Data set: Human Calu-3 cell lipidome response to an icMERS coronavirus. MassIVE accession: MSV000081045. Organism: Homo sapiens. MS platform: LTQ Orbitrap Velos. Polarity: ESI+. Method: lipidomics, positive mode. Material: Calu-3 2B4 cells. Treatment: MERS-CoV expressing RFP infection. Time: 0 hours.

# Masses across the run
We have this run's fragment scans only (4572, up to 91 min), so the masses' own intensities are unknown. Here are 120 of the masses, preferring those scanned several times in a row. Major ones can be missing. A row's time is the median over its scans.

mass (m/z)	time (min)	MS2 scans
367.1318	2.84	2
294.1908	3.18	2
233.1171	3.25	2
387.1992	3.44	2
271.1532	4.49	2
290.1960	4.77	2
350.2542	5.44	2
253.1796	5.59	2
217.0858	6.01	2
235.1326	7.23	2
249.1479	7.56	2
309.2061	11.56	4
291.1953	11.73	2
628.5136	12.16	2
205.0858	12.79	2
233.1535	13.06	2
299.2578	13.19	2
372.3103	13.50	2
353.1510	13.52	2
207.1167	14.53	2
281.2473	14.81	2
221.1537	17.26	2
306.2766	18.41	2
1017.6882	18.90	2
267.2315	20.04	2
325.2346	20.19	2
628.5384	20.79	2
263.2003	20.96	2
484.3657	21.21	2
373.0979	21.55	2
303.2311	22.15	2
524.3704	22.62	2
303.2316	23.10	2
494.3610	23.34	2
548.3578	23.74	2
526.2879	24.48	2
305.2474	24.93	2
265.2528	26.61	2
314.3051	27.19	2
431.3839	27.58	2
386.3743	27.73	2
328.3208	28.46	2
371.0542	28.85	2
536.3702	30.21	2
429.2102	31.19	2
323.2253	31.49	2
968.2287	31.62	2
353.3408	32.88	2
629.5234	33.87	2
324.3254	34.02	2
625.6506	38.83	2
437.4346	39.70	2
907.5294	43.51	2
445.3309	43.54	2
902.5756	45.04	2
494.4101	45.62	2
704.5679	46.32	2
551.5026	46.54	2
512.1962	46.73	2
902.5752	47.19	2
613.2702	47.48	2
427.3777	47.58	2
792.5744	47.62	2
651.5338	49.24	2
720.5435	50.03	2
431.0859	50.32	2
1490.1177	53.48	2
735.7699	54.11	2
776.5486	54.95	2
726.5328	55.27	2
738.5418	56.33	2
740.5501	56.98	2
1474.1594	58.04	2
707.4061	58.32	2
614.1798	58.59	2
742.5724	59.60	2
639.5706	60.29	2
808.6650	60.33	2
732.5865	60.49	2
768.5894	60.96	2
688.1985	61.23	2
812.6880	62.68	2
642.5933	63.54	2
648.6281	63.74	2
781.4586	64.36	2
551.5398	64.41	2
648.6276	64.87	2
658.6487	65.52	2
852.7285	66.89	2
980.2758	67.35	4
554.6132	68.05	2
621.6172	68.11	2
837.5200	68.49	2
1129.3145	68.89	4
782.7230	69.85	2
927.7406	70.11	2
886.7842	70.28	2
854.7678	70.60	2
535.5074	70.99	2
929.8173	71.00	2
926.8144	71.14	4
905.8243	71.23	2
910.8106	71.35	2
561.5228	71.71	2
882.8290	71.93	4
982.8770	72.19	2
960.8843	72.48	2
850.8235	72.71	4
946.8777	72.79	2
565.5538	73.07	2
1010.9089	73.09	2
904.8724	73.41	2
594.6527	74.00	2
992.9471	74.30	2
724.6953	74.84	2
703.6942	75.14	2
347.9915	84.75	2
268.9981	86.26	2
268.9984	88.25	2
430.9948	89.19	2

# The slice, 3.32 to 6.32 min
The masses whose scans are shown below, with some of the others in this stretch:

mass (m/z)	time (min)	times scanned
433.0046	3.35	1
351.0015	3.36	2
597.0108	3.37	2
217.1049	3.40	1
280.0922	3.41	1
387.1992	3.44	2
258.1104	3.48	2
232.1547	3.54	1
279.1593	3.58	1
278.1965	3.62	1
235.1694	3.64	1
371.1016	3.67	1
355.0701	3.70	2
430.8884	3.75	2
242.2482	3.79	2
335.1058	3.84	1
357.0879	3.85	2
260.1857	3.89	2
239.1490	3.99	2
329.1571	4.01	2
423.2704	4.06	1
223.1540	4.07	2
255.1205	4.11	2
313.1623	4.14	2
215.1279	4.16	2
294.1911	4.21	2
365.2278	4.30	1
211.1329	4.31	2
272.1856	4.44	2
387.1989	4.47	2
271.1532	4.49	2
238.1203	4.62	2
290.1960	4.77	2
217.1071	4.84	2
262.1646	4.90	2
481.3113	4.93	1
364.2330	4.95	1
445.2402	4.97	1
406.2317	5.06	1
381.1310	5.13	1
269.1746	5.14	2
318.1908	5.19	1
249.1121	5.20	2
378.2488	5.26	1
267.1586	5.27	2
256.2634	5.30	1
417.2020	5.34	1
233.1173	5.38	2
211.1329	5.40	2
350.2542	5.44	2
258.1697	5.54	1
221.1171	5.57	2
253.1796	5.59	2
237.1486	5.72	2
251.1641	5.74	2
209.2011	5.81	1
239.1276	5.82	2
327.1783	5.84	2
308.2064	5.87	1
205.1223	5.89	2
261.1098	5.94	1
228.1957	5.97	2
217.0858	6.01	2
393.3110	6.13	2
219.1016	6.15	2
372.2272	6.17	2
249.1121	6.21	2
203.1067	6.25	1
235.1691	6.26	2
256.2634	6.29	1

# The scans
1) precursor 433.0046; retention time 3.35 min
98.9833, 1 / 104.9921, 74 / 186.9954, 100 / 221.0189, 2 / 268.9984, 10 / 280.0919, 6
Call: Probably not a sample metabolite as such: salt cluster ion, C10H15O10Na6+.

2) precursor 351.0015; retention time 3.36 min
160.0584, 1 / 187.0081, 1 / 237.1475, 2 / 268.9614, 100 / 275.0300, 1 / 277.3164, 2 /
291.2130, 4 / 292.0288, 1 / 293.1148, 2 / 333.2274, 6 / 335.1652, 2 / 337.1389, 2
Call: Probably not a sample metabolite as such: salt cluster ion, C8H12O8Na5+. This scan alone may not settle the call.

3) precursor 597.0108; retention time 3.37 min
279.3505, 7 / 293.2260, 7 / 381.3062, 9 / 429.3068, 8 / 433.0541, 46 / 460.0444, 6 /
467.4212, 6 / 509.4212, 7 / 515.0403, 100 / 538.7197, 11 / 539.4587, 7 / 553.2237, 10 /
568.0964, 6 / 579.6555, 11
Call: Probably not a sample metabolite as such: salt cluster ion, C14H21O14Na8+. This scan alone may not settle the call.

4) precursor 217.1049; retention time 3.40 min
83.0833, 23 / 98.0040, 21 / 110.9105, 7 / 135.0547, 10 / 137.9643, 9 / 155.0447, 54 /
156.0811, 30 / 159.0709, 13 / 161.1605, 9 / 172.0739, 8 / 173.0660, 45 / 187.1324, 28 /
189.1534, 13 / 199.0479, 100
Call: Unassigned.

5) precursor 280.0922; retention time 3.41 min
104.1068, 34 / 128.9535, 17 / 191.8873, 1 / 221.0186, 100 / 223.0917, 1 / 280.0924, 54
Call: [M+Na]+ of C8H20NO6P, probably Glycero-3-phosphocholine, C[N+](C)(C)CCOP(=O)([O-])OCC(O)CO. Likely class: Glycerophospholipids.
Chance of each structure for C8H20NO6P [M+Na]+:
  Glycero-3-phosphocholine, C[N+](C)(C)CCOP(=O)([O-])OCC(O)CO 0.71
  beta-glycerylphosphocholine, C[N+](C)(C)CCOP(=O)([O-])OC(CO)CO 0.20
  other 0.09
Peak formulas, by exact mass:
  280.0924 = C8H20NNaO6P+ precursor
  221.0186 = C5H11NaO6P+ (*CCOP(=O)([O-])OCC(O)CO)
  104.1068 = C5H14NO+ choline

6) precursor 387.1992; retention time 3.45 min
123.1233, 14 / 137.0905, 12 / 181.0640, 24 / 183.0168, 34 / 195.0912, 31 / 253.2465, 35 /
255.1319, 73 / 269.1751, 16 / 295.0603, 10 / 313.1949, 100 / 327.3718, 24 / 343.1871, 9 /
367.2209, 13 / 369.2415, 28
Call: Ion formula probably C17H32NaO8+. This scan alone may not settle the call. Much of the strong signal is not assigned to this ion.

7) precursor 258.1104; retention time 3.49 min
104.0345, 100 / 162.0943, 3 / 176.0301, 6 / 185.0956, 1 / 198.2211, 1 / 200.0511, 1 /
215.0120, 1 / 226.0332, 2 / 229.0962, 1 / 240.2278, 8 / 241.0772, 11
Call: Elutes with scan 5, and together they fit one molecule, C8H20NO6P, as [M+Na]+ there and [M+H]+ here. The ion is then C8H21NO6P+.
Peak formulas, by exact mass:
  104.0345 = C3H6NO3+

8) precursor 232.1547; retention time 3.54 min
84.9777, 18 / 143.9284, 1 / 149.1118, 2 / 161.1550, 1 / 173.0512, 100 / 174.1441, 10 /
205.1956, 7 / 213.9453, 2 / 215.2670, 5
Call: Ion formula probably C11H22NO4+. This scan alone may not settle the call. Much of the strong signal is not assigned to this ion.

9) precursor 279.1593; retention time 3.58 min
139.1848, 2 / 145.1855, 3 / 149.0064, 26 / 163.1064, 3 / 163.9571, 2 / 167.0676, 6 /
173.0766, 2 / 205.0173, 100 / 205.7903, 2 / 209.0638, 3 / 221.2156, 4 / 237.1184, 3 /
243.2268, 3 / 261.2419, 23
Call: Ion formula probably C16H23O4+. This scan alone may not settle the call. Much of the strong signal is not assigned to this ion.

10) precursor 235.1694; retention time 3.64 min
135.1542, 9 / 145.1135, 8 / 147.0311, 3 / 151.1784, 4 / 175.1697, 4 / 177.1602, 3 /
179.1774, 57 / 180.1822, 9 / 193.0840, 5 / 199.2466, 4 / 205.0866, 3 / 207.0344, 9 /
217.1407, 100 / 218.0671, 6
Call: Ion formula probably C15H23O2+. This scan alone may not settle the call. Much of the strong signal is not assigned to this ion.

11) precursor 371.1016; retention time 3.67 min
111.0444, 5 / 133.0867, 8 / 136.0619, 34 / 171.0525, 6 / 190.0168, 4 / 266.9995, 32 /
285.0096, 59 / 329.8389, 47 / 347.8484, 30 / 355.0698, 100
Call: Reads as siloxane background ion.

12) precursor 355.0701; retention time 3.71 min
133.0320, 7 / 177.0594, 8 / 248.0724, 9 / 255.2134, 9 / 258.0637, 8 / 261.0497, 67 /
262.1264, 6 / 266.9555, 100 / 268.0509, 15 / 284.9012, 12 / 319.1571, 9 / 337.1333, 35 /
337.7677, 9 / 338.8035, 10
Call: Reads as siloxane background ion. This scan alone may not settle the call.

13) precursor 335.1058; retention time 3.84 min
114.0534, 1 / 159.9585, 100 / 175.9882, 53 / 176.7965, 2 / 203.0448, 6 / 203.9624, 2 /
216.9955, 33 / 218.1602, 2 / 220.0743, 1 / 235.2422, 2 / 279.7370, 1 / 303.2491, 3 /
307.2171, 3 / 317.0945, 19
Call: The ion is C16H19N2O4S+. Likely class: Peptidomimetics. This scan alone may not settle the call.
Peak formulas, by exact mass:
  317.0945 = C16H17N2O3S+
  203.0448 = C10H7N2O3+
  175.9882 = C4H4N2O4S+•

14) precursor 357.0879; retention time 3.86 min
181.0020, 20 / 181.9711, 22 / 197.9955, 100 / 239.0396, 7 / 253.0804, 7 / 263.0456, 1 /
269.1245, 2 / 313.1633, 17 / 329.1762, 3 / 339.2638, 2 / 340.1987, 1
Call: [M+Na]+ of C16H18N2O4S; probably Penicillin G, CC1(C)SC2C(NC(=O)Cc3ccccc3)C(=O)N2C1C(=O)O or a near isomer. Likely class: Peptidomimetics. This scan alone may not settle the call.

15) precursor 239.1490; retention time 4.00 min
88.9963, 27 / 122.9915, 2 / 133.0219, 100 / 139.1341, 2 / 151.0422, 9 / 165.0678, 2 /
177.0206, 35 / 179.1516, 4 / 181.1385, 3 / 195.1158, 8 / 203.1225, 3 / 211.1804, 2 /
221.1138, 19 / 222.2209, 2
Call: The ion is C10H23O6+. This scan alone may not settle the call. Much of the strong signal is not assigned to this ion.

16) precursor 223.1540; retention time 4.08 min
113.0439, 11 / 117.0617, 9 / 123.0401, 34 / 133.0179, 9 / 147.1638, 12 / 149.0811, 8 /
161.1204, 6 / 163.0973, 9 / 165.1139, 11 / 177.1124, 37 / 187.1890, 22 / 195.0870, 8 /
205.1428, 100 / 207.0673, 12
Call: Ion formula probably C10H23O5+.
Peak formulas, by exact mass:
  205.1428 = C10H21O4+
  177.1124 = C8H17O4+
  163.0973 = C7H15O4+
  149.0811 = C6H13O4+

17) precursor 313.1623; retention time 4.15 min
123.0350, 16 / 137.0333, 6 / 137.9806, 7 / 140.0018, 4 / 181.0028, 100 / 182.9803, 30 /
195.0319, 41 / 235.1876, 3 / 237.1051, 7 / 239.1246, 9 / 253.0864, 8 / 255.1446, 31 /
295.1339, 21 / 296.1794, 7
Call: Ion formula probably C14H26NaO6+. This scan alone may not settle the call. Much of the strong signal is not assigned to this ion.

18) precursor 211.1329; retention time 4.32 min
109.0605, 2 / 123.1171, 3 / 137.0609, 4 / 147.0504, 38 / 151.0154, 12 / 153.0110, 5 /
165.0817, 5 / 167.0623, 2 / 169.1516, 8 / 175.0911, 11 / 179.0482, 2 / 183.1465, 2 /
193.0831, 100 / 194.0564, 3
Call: The ion is C12H19O3+. This scan alone may not settle the call. Much of the strong signal is not assigned to this ion.

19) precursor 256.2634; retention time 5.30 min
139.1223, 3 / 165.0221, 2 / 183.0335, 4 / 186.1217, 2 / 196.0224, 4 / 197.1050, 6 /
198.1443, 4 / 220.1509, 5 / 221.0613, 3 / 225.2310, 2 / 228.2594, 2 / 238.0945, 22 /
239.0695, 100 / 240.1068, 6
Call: Ion formula probably C16H34NO+. Much of the strong signal is not assigned to this ion.

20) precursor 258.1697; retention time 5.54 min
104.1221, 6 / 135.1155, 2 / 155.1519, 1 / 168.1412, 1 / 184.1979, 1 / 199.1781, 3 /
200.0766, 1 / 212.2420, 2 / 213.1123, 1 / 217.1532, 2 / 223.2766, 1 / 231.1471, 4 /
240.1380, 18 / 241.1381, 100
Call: The ion is C13H24NO4+. This scan alone may not settle the call. Much of the strong signal is not assigned to this ion.

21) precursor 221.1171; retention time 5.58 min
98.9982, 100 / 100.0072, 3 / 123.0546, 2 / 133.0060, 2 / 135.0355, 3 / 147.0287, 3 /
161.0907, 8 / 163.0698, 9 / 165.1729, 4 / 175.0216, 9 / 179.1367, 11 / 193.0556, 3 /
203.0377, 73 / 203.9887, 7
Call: The ion is C13H17O3+. This scan alone may not settle the call. Much of the strong signal is not assigned to this ion.

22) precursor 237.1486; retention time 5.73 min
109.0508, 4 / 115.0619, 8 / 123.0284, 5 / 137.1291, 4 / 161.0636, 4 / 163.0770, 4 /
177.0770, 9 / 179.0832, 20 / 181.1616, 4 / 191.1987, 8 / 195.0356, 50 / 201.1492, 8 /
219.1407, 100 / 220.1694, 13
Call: Ion formula probably C14H21O3+. This scan alone may not settle the call.

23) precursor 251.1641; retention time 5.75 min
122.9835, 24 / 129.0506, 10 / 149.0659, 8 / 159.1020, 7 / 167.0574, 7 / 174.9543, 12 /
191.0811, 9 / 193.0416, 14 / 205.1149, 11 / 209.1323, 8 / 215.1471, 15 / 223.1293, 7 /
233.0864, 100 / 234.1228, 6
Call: The ion is C15H23O3+. This scan alone may not settle the call. Much of the strong signal is not assigned to this ion.

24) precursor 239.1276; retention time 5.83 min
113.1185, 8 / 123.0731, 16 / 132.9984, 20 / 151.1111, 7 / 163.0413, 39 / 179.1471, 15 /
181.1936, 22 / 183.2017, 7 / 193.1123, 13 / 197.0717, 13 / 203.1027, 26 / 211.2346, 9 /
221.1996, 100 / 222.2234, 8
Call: The ion is C13H19O4+. This scan alone may not settle the call. Much of the strong signal is not assigned to this ion.

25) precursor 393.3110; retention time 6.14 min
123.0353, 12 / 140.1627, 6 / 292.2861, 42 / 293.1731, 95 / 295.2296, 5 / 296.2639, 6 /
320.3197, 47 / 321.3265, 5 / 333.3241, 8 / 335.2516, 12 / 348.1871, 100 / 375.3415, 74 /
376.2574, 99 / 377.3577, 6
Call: Ion formula probably C23H41N2O3+. This scan alone may not settle the call. Much of the strong signal is not assigned to this ion.

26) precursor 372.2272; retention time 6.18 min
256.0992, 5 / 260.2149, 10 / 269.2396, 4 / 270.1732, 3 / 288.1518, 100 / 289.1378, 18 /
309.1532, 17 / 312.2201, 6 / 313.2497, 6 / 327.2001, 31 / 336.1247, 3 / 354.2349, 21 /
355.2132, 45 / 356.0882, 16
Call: The ion is C21H30N3O3+. This scan alone may not settle the call.

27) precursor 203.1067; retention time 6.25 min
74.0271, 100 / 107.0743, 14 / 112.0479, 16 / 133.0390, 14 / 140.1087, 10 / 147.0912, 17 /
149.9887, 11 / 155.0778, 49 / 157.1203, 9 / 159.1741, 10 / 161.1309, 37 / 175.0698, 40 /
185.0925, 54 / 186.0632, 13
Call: By mass alone: 147.0912 C9H11N2+.

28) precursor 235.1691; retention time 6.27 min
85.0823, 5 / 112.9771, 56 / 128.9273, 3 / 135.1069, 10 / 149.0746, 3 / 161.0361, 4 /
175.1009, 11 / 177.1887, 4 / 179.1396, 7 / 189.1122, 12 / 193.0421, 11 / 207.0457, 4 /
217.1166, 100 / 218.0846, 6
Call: The ion is C15H23O2+. This scan alone may not settle the call. Much of the strong signal is not assigned to this ion.

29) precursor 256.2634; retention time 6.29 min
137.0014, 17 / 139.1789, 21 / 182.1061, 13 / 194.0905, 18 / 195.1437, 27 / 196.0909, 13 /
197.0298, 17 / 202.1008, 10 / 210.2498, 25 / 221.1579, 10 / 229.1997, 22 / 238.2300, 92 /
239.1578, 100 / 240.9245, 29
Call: Ion formula probably C16H34NO+. This scan alone may not settle the call.

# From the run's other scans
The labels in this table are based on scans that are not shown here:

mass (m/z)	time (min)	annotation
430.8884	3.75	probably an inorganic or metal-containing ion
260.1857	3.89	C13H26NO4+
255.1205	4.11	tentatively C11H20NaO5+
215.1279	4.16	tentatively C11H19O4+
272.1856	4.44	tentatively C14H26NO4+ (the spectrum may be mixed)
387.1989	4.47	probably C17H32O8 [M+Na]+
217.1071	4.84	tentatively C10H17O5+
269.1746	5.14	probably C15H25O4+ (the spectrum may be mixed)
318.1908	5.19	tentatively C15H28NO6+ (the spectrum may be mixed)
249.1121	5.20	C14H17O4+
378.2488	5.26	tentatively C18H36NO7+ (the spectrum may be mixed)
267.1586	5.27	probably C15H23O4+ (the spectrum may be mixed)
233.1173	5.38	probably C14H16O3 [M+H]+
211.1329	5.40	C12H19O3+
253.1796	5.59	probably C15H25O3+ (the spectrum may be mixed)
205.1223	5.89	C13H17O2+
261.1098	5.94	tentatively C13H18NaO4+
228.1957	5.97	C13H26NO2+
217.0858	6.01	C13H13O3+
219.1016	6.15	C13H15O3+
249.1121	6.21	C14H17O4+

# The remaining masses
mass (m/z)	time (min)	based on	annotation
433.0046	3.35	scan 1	probably a salt cluster ion
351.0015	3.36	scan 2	probably a salt cluster ion
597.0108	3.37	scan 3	probably a salt cluster ion
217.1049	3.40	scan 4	unlabelled
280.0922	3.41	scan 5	likely Glycero-3-phosphocholine, C8H20NO6P [M+Na]+
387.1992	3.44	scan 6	tentatively C17H32NaO8+ (the spectrum may be mixed)
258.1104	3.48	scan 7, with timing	probably [M+H]+ of the molecule that gives 280.0922 (likely Glycero-3-phosphocholine)
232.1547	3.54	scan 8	tentatively C11H22NO4+ (the spectrum may be mixed)
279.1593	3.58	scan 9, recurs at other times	tentatively C16H23O4+ (the spectrum may be mixed) (perhaps background, or a peak's tail)
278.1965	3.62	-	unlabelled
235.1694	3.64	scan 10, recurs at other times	tentatively C15H23O2+ (the spectrum may be mixed) (perhaps background, or a peak's tail)
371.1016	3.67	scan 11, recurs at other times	probably a siloxane background ion (perhaps background, or a peak's tail)
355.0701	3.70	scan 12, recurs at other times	probably a siloxane background ion (perhaps background, or a peak's tail)
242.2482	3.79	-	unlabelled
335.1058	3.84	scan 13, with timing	probably [M+H]+ of the molecule that gives 357.0879 (likely Penicillin G or an isomer)
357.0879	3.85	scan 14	likely Penicillin G or an isomer, C16H18N2O4S [M+Na]+
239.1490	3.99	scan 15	probably C10H23O6+ (the spectrum may be mixed)
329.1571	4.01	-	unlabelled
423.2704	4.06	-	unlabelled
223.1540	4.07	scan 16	tentatively C10H23O5+
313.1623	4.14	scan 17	tentatively C14H26NaO6+ (the spectrum may be mixed)
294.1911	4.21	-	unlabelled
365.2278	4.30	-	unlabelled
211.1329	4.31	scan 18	probably C12H19O3+ (the spectrum may be mixed)
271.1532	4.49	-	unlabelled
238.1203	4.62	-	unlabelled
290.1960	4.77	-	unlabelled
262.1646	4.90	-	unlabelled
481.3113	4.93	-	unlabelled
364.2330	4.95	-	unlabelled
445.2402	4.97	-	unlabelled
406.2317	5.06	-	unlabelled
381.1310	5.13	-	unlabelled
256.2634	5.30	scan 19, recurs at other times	tentatively C16H34NO+ (the spectrum may be mixed) (perhaps background, or a peak's tail)
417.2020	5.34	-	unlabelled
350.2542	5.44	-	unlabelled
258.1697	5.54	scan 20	probably C13H24NO4+ (the spectrum may be mixed)
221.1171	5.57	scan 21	probably C13H17O3+ (the spectrum may be mixed)
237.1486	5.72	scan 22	tentatively C14H21O3+
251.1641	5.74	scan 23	probably C15H23O3+ (the spectrum may be mixed)
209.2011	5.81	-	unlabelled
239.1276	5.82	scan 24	probably C13H19O4+ (the spectrum may be mixed)
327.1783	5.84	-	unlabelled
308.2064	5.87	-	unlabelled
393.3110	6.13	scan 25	tentatively C23H41N2O3+ (the spectrum may be mixed)
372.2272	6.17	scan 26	probably C21H30N3O3+
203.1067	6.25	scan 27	unlabelled
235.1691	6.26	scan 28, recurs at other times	probably C15H23O2+ (the spectrum may be mixed) (perhaps background, or a peak's tail)
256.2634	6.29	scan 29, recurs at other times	tentatively C16H34NO+ (perhaps background, or a peak's tail)

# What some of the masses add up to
- At 3.41 min, 2 masses probably come from one molecule, likely Glycero-3-phosphocholine (C8H20NO6P): 280.0922 [M+Na]+ and 258.1104 [M+H]+.
- At 3.85 min, 2 masses probably come from one molecule, likely Penicillin G or an isomer (C16H18N2O4S): 357.0879 [M+Na]+ and 335.1058 [M+H]+.